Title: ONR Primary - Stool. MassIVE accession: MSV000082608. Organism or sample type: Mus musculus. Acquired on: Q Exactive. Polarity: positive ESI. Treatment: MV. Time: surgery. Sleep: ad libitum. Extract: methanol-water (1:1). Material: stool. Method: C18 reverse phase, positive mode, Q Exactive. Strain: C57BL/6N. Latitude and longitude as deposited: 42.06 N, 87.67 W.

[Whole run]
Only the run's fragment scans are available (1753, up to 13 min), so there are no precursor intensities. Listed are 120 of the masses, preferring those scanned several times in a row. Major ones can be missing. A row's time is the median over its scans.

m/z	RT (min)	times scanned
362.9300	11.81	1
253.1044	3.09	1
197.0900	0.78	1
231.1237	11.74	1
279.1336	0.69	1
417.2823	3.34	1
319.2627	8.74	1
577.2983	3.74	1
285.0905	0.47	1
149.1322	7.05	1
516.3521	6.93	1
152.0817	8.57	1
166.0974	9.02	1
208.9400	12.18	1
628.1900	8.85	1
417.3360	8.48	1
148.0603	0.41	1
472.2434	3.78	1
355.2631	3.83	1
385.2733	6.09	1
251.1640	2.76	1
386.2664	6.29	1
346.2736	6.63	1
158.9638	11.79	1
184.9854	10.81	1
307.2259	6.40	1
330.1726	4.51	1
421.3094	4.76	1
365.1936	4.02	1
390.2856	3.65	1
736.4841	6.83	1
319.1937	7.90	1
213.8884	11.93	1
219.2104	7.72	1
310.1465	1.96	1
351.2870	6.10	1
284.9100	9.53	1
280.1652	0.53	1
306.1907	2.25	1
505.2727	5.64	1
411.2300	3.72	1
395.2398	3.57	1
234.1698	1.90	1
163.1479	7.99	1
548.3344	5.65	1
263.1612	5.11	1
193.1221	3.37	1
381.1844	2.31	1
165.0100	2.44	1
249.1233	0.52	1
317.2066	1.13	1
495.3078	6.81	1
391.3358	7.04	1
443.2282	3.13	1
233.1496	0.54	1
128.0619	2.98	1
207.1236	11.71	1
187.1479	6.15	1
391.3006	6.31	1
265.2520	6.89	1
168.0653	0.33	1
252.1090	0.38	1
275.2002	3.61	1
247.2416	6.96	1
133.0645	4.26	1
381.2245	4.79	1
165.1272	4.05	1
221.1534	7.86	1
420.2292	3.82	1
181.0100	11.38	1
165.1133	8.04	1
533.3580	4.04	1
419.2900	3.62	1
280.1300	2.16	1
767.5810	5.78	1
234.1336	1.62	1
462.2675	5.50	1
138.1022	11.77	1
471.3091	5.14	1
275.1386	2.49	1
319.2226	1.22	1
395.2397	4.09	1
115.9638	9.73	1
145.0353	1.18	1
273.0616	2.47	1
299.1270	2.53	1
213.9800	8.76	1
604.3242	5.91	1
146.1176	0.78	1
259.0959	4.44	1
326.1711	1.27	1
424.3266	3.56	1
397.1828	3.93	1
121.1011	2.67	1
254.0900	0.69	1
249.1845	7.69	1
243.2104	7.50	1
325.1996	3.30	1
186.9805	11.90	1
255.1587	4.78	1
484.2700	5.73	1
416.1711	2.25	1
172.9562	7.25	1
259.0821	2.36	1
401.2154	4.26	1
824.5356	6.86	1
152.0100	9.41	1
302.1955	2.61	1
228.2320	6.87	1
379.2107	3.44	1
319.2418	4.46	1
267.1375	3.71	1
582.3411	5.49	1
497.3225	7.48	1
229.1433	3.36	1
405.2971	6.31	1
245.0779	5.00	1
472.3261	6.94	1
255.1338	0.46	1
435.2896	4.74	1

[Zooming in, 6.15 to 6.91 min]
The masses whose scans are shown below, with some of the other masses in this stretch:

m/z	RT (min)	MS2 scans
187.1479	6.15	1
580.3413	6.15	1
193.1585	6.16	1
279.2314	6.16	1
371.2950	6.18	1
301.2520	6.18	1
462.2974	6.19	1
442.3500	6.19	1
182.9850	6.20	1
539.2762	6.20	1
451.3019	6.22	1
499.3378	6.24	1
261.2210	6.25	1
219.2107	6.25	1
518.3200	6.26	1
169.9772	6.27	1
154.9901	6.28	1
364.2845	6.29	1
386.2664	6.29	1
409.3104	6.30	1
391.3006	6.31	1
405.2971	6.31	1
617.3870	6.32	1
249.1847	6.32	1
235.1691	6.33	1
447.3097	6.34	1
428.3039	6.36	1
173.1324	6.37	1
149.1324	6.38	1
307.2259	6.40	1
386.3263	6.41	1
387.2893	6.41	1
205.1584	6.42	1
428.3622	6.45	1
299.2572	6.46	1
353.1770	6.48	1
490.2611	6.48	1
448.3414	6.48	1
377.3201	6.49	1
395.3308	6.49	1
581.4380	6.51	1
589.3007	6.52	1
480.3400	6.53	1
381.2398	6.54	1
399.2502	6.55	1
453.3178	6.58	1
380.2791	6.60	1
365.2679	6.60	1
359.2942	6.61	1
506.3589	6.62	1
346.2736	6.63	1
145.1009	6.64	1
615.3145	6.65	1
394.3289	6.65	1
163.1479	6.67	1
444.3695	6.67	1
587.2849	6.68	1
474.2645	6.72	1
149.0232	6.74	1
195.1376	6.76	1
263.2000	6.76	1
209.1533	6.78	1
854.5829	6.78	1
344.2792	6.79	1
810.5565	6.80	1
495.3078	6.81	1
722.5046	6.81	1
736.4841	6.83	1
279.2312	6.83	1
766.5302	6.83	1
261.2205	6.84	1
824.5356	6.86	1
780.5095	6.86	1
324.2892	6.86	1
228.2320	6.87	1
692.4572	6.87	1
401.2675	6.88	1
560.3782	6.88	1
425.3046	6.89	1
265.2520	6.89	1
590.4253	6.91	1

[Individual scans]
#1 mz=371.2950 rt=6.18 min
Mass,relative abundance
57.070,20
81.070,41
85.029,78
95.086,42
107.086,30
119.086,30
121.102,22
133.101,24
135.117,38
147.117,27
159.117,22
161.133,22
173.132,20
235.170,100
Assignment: The ion is C25H39O2+. This scan alone may not settle the call.
Structure candidates for C25H42O4 [M+H-2H2O]+, most likely first: CC(CC(C)C1CCC2C3C(O)CC4CC(O)CCC4(C)C3CCC12C)C(=O)O: 0.07; Homochenodeoxycholic acid, CC(CCCC(=O)O)C1CCC2C3C(O)CC4CC(O)CCC4(C)C3CCC12C: 0.04; none of these: 0.89
Annotated peaks: 173.132: C13H17+ loss of C12H22O2; 161.133: C12H17+; 159.117: C12H15+; 147.117: C11H15+; 135.117: C10H15+; 133.101: C10H13+; 121.102: C9H13+; 119.086: C9H11+; 107.086: C8H11+; 95.086: C7H11+; 85.029: C4H5O2+; 81.070: C6H9+; 57.070: C4H9+

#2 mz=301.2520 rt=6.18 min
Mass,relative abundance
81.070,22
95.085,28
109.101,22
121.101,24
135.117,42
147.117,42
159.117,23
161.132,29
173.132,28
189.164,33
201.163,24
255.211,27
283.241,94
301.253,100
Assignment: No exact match. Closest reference: Androsterone, CC12CCC3C(CCC4CC(O)CCC43C)C1CCC2=O ([M+H-H2O]+ 273.2213), shifted by +28.0313 (+C2H4). That gives C21H33O+. The formula is firmer than the structure.
Annotated peaks: 301.253: precursor; 283.241: C21H31+ loss of H2O; 255.211: C19H27+ loss of C2H6O; 201.163: C15H21+ loss of C6H12O; 189.164: C14H21+ loss of C7H12O; 173.132: C13H17+ loss of C8H16O; 161.132: C12H17+ loss of C9H16O; 159.117: C12H15+ loss of C9H18O; 147.117: C11H15+ loss of C10H18O; 135.117: C10H15+ loss of C11H18O; 121.101: C9H13+ loss of C12H20O; 109.101: C8H13+ loss of C13H20O; 95.085: C7H11+; 81.070: C6H9+

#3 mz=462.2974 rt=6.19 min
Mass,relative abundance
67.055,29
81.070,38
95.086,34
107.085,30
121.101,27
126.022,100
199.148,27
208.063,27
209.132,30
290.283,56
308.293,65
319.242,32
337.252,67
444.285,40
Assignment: The ion is C23H45NO6P+. Another ion of the same compound would help confirm this.
Annotated peaks: 444.285: C23H43NO5P+ loss of H2O; 290.283: C20H36N+ loss of C3H9O6P; 209.132: C16H17+; 199.148: C15H19+; 121.101: C9H13+; 107.085: C8H11+; 95.086: C7H11+; 81.070: C6H9+; 67.055: C5H7+

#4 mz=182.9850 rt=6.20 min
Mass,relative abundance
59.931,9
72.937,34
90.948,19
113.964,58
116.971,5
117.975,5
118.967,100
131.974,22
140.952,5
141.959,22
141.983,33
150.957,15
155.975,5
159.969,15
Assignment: Reads as inorganic or metal-containing ion.

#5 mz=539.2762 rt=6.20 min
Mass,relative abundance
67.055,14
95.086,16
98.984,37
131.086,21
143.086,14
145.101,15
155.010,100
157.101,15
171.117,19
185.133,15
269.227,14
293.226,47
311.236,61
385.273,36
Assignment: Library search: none. Formula candidates: C28H44O8P+ 0.40. Small ions: 171.117 C13H15+, 157.101 C12H13+, 145.101 C11H13+, 143.086 C11H11+, 131.086 C10H11+, 95.086 C7H11+, 67.055 C5H7+.

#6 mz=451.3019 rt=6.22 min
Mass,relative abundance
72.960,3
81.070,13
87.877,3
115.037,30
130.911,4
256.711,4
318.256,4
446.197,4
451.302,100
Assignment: Likely formula C24H44O6 ([M+Na]+, ion C24H44NaO6+).
Annotated peaks: 451.302: precursor; 318.256: C21H34O2+•; 115.037: C3H8NaO3+; 81.070: C6H9+

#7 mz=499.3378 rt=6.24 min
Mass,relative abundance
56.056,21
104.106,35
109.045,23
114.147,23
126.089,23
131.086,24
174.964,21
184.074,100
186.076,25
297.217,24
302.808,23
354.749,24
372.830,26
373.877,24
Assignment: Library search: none. Formula: undetermined. Small ions: 131.086 C10H11+, 104.106 C5H14NO+.

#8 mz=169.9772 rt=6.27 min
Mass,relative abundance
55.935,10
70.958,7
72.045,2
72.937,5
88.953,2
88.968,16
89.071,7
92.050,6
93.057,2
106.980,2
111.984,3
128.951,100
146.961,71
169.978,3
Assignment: Reads as inorganic or metal-containing ion.

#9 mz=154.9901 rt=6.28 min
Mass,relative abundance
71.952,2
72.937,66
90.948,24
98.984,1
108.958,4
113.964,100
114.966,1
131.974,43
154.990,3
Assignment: Reads as inorganic or metal-containing ion.

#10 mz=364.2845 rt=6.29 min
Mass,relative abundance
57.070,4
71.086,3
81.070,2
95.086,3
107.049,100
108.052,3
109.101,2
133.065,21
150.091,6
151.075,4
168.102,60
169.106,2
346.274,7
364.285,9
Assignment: Likely formula C22H37NO3 ([M+H]+, ion C22H38NO3+).
Structure candidates for C22H37NO3 [M+H]+, most likely first: CCCCCCCCCCCCC(=O)NC(CO)Cc1ccc(O)cc1 (in silico): 0.23; none of these: 0.77
Annotated peaks: 364.285: precursor; 346.274: C22H36NO2+ loss of H2O; 168.102: C9H14NO2+ loss of C13H24O; 150.091: C9H12NO+; 133.065: C9H9O+; 107.049: C7H7O+

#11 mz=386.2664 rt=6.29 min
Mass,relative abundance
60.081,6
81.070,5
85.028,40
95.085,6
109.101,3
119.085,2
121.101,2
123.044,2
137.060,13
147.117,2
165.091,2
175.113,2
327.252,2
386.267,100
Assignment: Elutes with scan 10, and the two masses fit one molecule, C22H37NO3, as [M+H]+ there and [M+Na]+ here. So this ion is probably C22H37NNaO3+.
Annotated peaks: 386.267: precursor; 165.091: C10H13O2+; 147.117: C11H15+; 137.060: C8H9O2+; 123.044: C7H7O2+; 121.101: C9H13+; 119.085: C9H11+; 109.101: C8H13+; 95.085: C7H11+; 85.028: C4H5O2+; 81.070: C6H9+; 60.081: C3H10N+

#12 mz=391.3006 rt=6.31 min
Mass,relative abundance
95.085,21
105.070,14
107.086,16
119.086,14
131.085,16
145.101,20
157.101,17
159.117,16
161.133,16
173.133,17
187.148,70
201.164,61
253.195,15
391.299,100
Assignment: Ion formula probably C28H39O+.
Annotated peaks: 391.299: precursor; 253.195: C19H25+ loss of C9H14O; 201.164: C15H21+ loss of C13H18O; 187.148: C14H19+; 173.133: C13H17+; 161.133: C12H17+; 159.117: C12H15+; 157.101: C12H13+; 145.101: C11H13+; 131.085: C10H11+; 119.086: C9H11+; 107.086: C8H11+; 105.070: C8H9+; 95.085: C7H11+

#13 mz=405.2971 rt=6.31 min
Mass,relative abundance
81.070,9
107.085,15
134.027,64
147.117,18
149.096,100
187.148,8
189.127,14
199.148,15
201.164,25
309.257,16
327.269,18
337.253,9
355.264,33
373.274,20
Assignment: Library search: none. Formula: undetermined. Small ions: 149.096 C10H13O+, 147.117 C11H15+, 107.085 C8H11+, 81.070 C6H9+.

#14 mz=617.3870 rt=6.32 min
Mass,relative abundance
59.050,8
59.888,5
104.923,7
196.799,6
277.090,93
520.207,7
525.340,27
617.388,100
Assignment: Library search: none. Formula candidates: C36H57O6S+ 0.24. Small ions: 59.050 C3H7O+.

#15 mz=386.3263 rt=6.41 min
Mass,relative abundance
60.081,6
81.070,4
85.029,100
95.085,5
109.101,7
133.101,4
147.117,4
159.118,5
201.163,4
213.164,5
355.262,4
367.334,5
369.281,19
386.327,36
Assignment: The ion is C22H44NO4+. Class: Fatty Acyls.
Annotated peaks: 386.327: precursor; 159.118: C12H15+; 147.117: C11H15+; 109.101: C8H13+; 95.085: C7H11+; 85.029: C4H5O2+; 81.070: C6H9+; 60.081: C3H10N+

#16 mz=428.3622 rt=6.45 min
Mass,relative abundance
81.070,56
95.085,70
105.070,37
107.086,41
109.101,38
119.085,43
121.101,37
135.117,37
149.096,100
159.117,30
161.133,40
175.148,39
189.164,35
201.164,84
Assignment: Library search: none. Formula candidates: C27H46N3O+ 0.42. Small ions: 161.133 C12H17+, 159.117 C12H15+, 149.096 C10H13O+, 135.117 C10H15+, 121.101 C9H13+, 119.085 C9H11+, 109.101 C8H13+, 107.086 C8H11+, 105.070 C8H9+, 95.085 C7H11+, 81.070 C6H9+.

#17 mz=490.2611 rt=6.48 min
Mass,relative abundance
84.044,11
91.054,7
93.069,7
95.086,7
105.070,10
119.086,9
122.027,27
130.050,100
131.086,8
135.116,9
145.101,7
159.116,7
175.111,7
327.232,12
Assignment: Ion formula probably C27H40NO5S+.
Annotated peaks: 327.232: C22H31O2+ loss of C5H9NO3S; 175.111: C12H15O+; 159.116: C12H15+; 145.101: C11H13+; 135.116: C10H15+; 131.086: C10H11+; 130.050: C5H8NO3+; 122.027: C3H8NO2S+; 119.086: C9H11+; 105.070: C8H9+; 95.086: C7H11+; 93.069: C7H9+; 91.054: C7H7+; 84.044: C4H6NO+

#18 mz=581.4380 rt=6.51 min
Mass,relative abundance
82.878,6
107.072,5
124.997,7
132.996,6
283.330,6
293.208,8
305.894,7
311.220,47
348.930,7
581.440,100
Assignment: Ion formula probably C32H62NaO7+.
Structure candidates for C32H62O7 [M+Na]+, most likely first: CCCCCCCCOC1(C(C)OC(C)C2(OCCCCCCCC)CCC(COC)O2)CCC(COC)O1: 0.11; none of these: 0.89
Annotated peaks: 581.440: precursor; 311.220: C16H32NaO4+; 293.208: C16H30NaO3+

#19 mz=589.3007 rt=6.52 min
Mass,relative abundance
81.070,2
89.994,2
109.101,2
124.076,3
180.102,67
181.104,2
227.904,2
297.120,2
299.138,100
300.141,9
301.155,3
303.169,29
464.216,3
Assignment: Tentatively C=CC1=C(C)C(Cc2[nH]c(Cc3[nH]c(C=C4NC(=O)C(C)=C4CC)c(C)c3CCC(=O)O)c(CCC(=O)O)c2C)NC1=O or a related isomer (C33H40N4O6, [M+H]+). Class: Tetrapyrroles and derivatives.
Annotated peaks: 303.169: C17H23N2O3+; 299.138: C17H19N2O3+; 180.102: C10H14NO2+

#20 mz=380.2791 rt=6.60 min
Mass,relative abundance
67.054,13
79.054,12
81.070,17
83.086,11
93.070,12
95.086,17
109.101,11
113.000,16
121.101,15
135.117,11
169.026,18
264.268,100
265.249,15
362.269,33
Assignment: The ion is C22H38NO4+.
Annotated peaks: 362.269: C22H36NO3+ loss of H2O; 264.268: C18H34N+ loss of C4H4O4; 135.117: C10H15+; 121.101: C9H13+; 109.101: C8H13+; 95.086: C7H11+; 93.070: C7H9+; 83.086: C6H11+; 81.070: C6H9+; 79.054: C6H7+; 67.054: C5H7+

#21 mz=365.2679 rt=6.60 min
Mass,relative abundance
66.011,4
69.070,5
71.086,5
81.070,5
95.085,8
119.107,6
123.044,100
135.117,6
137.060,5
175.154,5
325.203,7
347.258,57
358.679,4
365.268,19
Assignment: The ion is C22H37O4+.
Annotated peaks: 365.268: precursor; 347.258: C22H35O3+ loss of H2O; 137.060: C8H9O2+; 135.117: C10H15+; 123.044: C7H7O2+; 119.107: C6H15O2+; 95.085: C7H11+; 81.070: C6H9+; 71.086: C5H11+; 69.070: C5H9+

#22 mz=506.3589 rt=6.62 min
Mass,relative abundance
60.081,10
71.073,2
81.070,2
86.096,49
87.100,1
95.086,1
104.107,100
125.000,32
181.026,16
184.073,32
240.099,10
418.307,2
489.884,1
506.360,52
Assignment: Likely formula C26H52NO6P ([M+H]+, ion C26H53NO6P+).
Annotated peaks: 506.360: precursor; 240.099: C8H19NO5P+; 184.073: C5H15NO4P+; 181.026: C5H10O5P+; 125.000: C2H6O4P+; 104.107: C5H14NO+; 86.096: C5H12N+; 60.081: C3H10N+

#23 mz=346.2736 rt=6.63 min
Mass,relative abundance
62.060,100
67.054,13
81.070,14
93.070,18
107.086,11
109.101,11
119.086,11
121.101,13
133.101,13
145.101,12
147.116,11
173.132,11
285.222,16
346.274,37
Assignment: Lipid: NAE 20:5 (C22H35NO2, [M+H]+).
Annotated peaks: 346.274: precursor; 285.222: C20H29O+ loss of C2H7NO; 173.132: C13H17+ loss of C9H19NO2; 147.116: C11H15+ loss of C11H21NO2; 145.101: C11H13+; 133.101: C10H13+; 121.101: C9H13+; 119.086: C9H11+; 109.101: C8H13+; 107.086: C8H11+; 93.070: C7H9+; 81.070: C6H9+; 67.054: C5H7+; 62.060: C2H8NO+

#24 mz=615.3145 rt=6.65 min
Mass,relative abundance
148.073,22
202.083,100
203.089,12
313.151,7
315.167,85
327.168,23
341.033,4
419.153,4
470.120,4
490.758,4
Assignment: Likely formula C33H44N4O6 ([M+Na]+, ion C33H44N4NaO6+). Class: Tetrapyrroles and derivatives.
Structure candidates for C33H44N4O6 [M+Na]+, most likely first: C=CC1=C(C)C(Cc2[nH]c(CC3=C(CCC(=O)O)C(C)C(=CC4NC(=O)C(C)C4CC)N3)c(CCC(=O)O)c2C)NC1=O: 0.14; none of these: 0.86
Annotated peaks: 327.168: C17H24N2NaO3+; 202.083: C10H13NNaO2+; 148.073: C7H11NNaO+

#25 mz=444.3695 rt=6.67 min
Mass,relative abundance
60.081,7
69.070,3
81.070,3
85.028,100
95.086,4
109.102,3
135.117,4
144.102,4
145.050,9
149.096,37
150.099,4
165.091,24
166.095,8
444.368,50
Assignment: Lipid: CAR 18:0;O (C25H49NO5, [M+H]+).
Annotated peaks: 444.368: precursor; 165.091: C10H13O2+; 149.096: C10H13O+; 145.050: C6H9O4+; 144.102: C7H14NO2+; 85.028: C4H5O2+; 60.081: C3H10N+

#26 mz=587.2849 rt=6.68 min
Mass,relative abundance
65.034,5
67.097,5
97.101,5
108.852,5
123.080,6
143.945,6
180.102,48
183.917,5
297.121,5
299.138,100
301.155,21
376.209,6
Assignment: Likely formula C33H38N4O6 ([M+H]+, ion C33H39N4O6+). Class: Tetrapyrroles and derivatives.
Structure candidates for C33H38N4O6 [M+H]+, most likely first: C=CC1=C(C)C(=Cc2[nH]c(Cc3[nH]c(CC4NC(=O)C(C)=C4C=C)c(C)c3CCC(=O)O)c(CCC(=O)O)c2C)NC1=O: 0.44; none of these: 0.56
Annotated peaks: 301.155: C17H21N2O3+; 299.138: C17H19N2O3+; 180.102: C10H14NO2+; 123.080: C8H11O+; 97.101: C7H13+

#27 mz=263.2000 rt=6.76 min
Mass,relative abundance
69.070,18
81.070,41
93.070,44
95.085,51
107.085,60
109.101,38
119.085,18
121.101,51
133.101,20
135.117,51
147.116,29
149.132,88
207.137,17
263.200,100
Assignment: The ion is C17H27O2+.
Annotated peaks: 263.200: precursor; 207.137: C13H19O2+ loss of C4H8; 149.132: C11H17+ loss of C6H10O2; 147.116: C11H15+ loss of C6H12O2; 135.117: C10H15+ loss of C7H12O2; 133.101: C10H13+ loss of C7H14O2; 121.101: C9H13+ loss of C8H14O2; 119.085: C9H11+ loss of C8H16O2; 109.101: C8H13+ loss of C9H14O2; 107.085: C8H11+ loss of C9H16O2; 95.085: C7H11+ loss of C10H16O2; 93.070: C7H9+ loss of C10H18O2; 81.070: C6H9+ loss of C11H18O2; 69.070: C5H9+ loss of C12H18O2

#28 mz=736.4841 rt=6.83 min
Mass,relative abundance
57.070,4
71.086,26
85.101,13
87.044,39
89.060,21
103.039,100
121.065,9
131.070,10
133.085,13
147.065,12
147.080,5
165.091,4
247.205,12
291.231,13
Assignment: Likely formula C37H66O13 ([M+NH4]+, ion C37H70NO13+).
Structure candidates for C37H66O13 [M+NH4]+, most likely first: CCCCCCCCCc1ccc(OCCOCCOCCOCCOCCOCCOCCOCCOCCOCCOCC(=O)O)cc1: 0.45; CCC(C)CCC(CC)c1ccc(OCCOCCOCCOCCOCCOCCOCCOCCOCCOCCOCC(=O)O)cc1: 0.07; none of these: 0.48
Annotated peaks: 291.231: C19H31O2+; 247.205: C17H27O+; 165.091: C10H13O2+; 147.080: C10H11O+; 147.065: C6H11O4+; 133.085: C6H13O3+; 131.070: C6H11O3+; 121.065: C8H9O+; 103.039: C4H7O3+; 89.060: C4H9O2+; 87.044: C4H7O2+; 85.101: C6H13+; 71.086: C5H11+; 57.070: C4H9+

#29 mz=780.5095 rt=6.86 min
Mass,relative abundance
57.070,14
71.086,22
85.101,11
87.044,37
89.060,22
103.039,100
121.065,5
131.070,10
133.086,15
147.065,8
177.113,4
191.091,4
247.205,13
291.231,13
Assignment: Likely formula C39H70O14 ([M+NH4]+, ion C39H74NO14+). Class: Phenol ethers.
Structure candidates for C39H70O14 [M+NH4]+, most likely first: CCCCCCCCCc1ccc(OCCOCCOCCOCCOCCOCCOCCOCCOCCOCCOCCOCC(=O)O)cc1: 0.43; CCC(C)CCC(CC)c1ccc(OCCOCCOCCOCCOCCOCCOCCOCCOCCOCCOCCOCC(=O)O)cc1: 0.06; none of these: 0.51
Annotated peaks: 291.231: C19H31O2+; 247.205: C17H27O+; 191.091: C8H15O5+; 147.065: C6H11O4+; 133.086: C6H13O3+; 131.070: C6H11O3+; 121.065: C8H9O+; 103.039: C4H7O3+; 89.060: C4H9O2+; 87.044: C4H7O2+; 85.101: C6H13+; 71.086: C5H11+; 57.070: C4H9+

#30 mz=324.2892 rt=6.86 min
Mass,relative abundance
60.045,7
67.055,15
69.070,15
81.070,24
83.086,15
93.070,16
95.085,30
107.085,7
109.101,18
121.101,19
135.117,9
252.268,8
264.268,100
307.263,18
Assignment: The ion is C20H38NO2+.
Annotated peaks: 307.263: C20H35O2+ loss of NH3; 264.268: C18H34N+ loss of C2H4O2; 252.268: C17H34N+ loss of C3H4O2; 135.117: C10H15+ loss of C10H23NO2; 121.101: C9H13+; 109.101: C8H13+; 107.085: C8H11+; 95.085: C7H11+; 93.070: C7H9+; 83.086: C6H11+; 81.070: C6H9+; 69.070: C5H9+; 67.055: C5H7+; 60.045: C2H6NO+

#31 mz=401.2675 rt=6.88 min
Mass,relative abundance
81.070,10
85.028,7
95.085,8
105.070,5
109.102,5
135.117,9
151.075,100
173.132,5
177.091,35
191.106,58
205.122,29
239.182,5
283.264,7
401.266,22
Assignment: Likely formula C25H36O4 ([M+H]+, ion C25H37O4+). Class: Prenol lipids.
Structure candidates for C25H36O4 [M+H]+, most likely first: 11'-carboxy-gamma-tocotrienol, CC(=CCCC1(C)CCc2cc(O)c(C)c(C)c2O1)CCC=C(C)CCC(=O)O: 0.51; CCCOC(=O)C(C)=CCCC(C)=CCCC1(C)CCc2cc(O)cc(C)c2O1: 0.08; none of these: 0.41
Annotated peaks: 401.266: precursor; 205.122: C13H17O2+ loss of C12H20O2; 191.106: C12H15O2+; 177.091: C11H13O2+; 173.132: C13H17+; 151.075: C9H11O2+; 135.117: C10H15+; 109.102: C8H13+; 105.070: C8H9+; 95.085: C7H11+; 85.028: C4H5O2+; 81.070: C6H9+

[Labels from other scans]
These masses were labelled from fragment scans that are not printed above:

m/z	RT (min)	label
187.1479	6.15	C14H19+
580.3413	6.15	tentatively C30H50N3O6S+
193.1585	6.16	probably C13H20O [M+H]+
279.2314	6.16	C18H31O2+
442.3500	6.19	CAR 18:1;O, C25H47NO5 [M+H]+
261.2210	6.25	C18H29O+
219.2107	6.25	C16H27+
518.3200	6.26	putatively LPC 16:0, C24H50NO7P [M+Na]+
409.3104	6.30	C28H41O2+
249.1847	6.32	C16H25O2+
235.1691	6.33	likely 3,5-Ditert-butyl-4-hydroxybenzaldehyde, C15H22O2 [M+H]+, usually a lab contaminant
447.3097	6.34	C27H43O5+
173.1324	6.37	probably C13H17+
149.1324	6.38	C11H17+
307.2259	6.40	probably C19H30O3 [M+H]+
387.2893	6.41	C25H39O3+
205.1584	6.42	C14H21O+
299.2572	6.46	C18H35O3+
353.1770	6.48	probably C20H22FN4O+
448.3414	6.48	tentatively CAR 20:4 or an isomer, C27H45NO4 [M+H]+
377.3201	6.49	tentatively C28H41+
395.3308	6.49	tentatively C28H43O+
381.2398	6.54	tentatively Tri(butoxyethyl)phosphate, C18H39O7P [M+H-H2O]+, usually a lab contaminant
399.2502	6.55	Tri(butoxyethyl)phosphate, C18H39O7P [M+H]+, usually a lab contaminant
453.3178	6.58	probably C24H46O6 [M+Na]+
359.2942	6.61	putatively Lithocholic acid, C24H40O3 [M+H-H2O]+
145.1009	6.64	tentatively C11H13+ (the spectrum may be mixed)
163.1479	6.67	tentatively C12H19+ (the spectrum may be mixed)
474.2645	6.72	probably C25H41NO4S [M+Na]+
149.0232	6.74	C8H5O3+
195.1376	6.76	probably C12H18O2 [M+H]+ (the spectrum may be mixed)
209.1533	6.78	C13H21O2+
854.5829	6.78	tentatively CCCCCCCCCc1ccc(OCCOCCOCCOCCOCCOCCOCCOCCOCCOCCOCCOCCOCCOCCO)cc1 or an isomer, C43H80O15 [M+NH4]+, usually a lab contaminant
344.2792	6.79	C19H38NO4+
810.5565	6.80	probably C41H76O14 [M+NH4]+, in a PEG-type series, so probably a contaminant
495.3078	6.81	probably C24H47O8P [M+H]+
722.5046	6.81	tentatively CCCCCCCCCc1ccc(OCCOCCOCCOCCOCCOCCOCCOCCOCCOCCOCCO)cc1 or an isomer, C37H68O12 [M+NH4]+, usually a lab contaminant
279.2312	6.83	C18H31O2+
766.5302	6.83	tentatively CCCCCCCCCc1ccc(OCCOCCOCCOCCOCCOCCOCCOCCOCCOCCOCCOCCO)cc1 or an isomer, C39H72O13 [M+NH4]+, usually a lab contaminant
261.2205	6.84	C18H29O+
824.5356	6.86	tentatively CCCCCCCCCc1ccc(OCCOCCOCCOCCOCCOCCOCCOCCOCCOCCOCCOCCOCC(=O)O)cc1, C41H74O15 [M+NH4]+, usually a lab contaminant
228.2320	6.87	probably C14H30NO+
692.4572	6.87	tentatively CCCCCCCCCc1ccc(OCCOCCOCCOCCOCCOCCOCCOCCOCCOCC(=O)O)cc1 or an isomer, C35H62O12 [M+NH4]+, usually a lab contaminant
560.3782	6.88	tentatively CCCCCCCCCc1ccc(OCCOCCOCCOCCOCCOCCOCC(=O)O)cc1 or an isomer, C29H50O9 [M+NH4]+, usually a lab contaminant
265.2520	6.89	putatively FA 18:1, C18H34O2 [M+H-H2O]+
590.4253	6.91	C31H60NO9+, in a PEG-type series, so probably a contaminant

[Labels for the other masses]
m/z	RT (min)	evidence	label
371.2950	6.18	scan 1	probably C25H39O2+
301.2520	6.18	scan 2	C21H33O+
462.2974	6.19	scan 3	probably C23H45NO6P+
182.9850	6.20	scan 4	probably an inorganic or metal-containing ion
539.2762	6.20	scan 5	unknown
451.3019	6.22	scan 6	probably C24H44O6 [M+Na]+
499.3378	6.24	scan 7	unknown
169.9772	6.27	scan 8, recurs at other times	probably an inorganic or metal-containing ion (perhaps background, or a peak's tail)
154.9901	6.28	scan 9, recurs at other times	probably an inorganic or metal-containing ion (perhaps background, or a peak's tail)
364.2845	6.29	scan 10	probably C22H37NO3 [M+H]+
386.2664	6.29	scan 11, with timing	probably [M+Na]+ of the molecule that gives 364.2845 (C22H37NO3)
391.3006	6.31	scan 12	tentatively C28H39O+
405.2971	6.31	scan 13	unknown
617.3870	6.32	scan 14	unknown
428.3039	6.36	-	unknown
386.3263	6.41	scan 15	C22H44NO4+
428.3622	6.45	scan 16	unknown
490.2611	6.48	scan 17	tentatively C27H40NO5S+
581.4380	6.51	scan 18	tentatively C32H62NaO7+
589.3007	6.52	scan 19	tentatively C=CC1=C(C)C(Cc2[nH]c(Cc3[nH]c(C=C4NC(=O)C(C)=C4CC)c(C)c3CCC(=O)O)c(CCC(=O)O)c2C)NC1=O or an isomer, C33H40N4O6 [M+H]+
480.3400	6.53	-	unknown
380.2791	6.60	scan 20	C22H38NO4+
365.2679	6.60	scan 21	C22H37O4+
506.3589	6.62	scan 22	probably C26H52NO6P [M+H]+
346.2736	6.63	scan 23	NAE 20:5, C22H35NO2 [M+H]+
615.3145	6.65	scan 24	probably C33H44N4O6 [M+Na]+
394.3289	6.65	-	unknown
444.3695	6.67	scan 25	CAR 18:0;O, C25H49NO5 [M+H]+
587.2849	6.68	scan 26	probably C33H38N4O6 [M+H]+
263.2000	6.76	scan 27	C17H27O2+
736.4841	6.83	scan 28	probably C37H66O13 [M+NH4]+, in a PEG-type series, so probably a contaminant
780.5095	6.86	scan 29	probably C39H70O14 [M+NH4]+, in a PEG-type series, so probably a contaminant
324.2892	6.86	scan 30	C20H38NO2+
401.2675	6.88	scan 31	probably C25H36O4 [M+H]+
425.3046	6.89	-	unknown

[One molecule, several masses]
- At 6.29 min, 2 masses probably come from one molecule, C22H37NO3: 364.2845 [M+H]+ and 386.2664 [M+Na]+.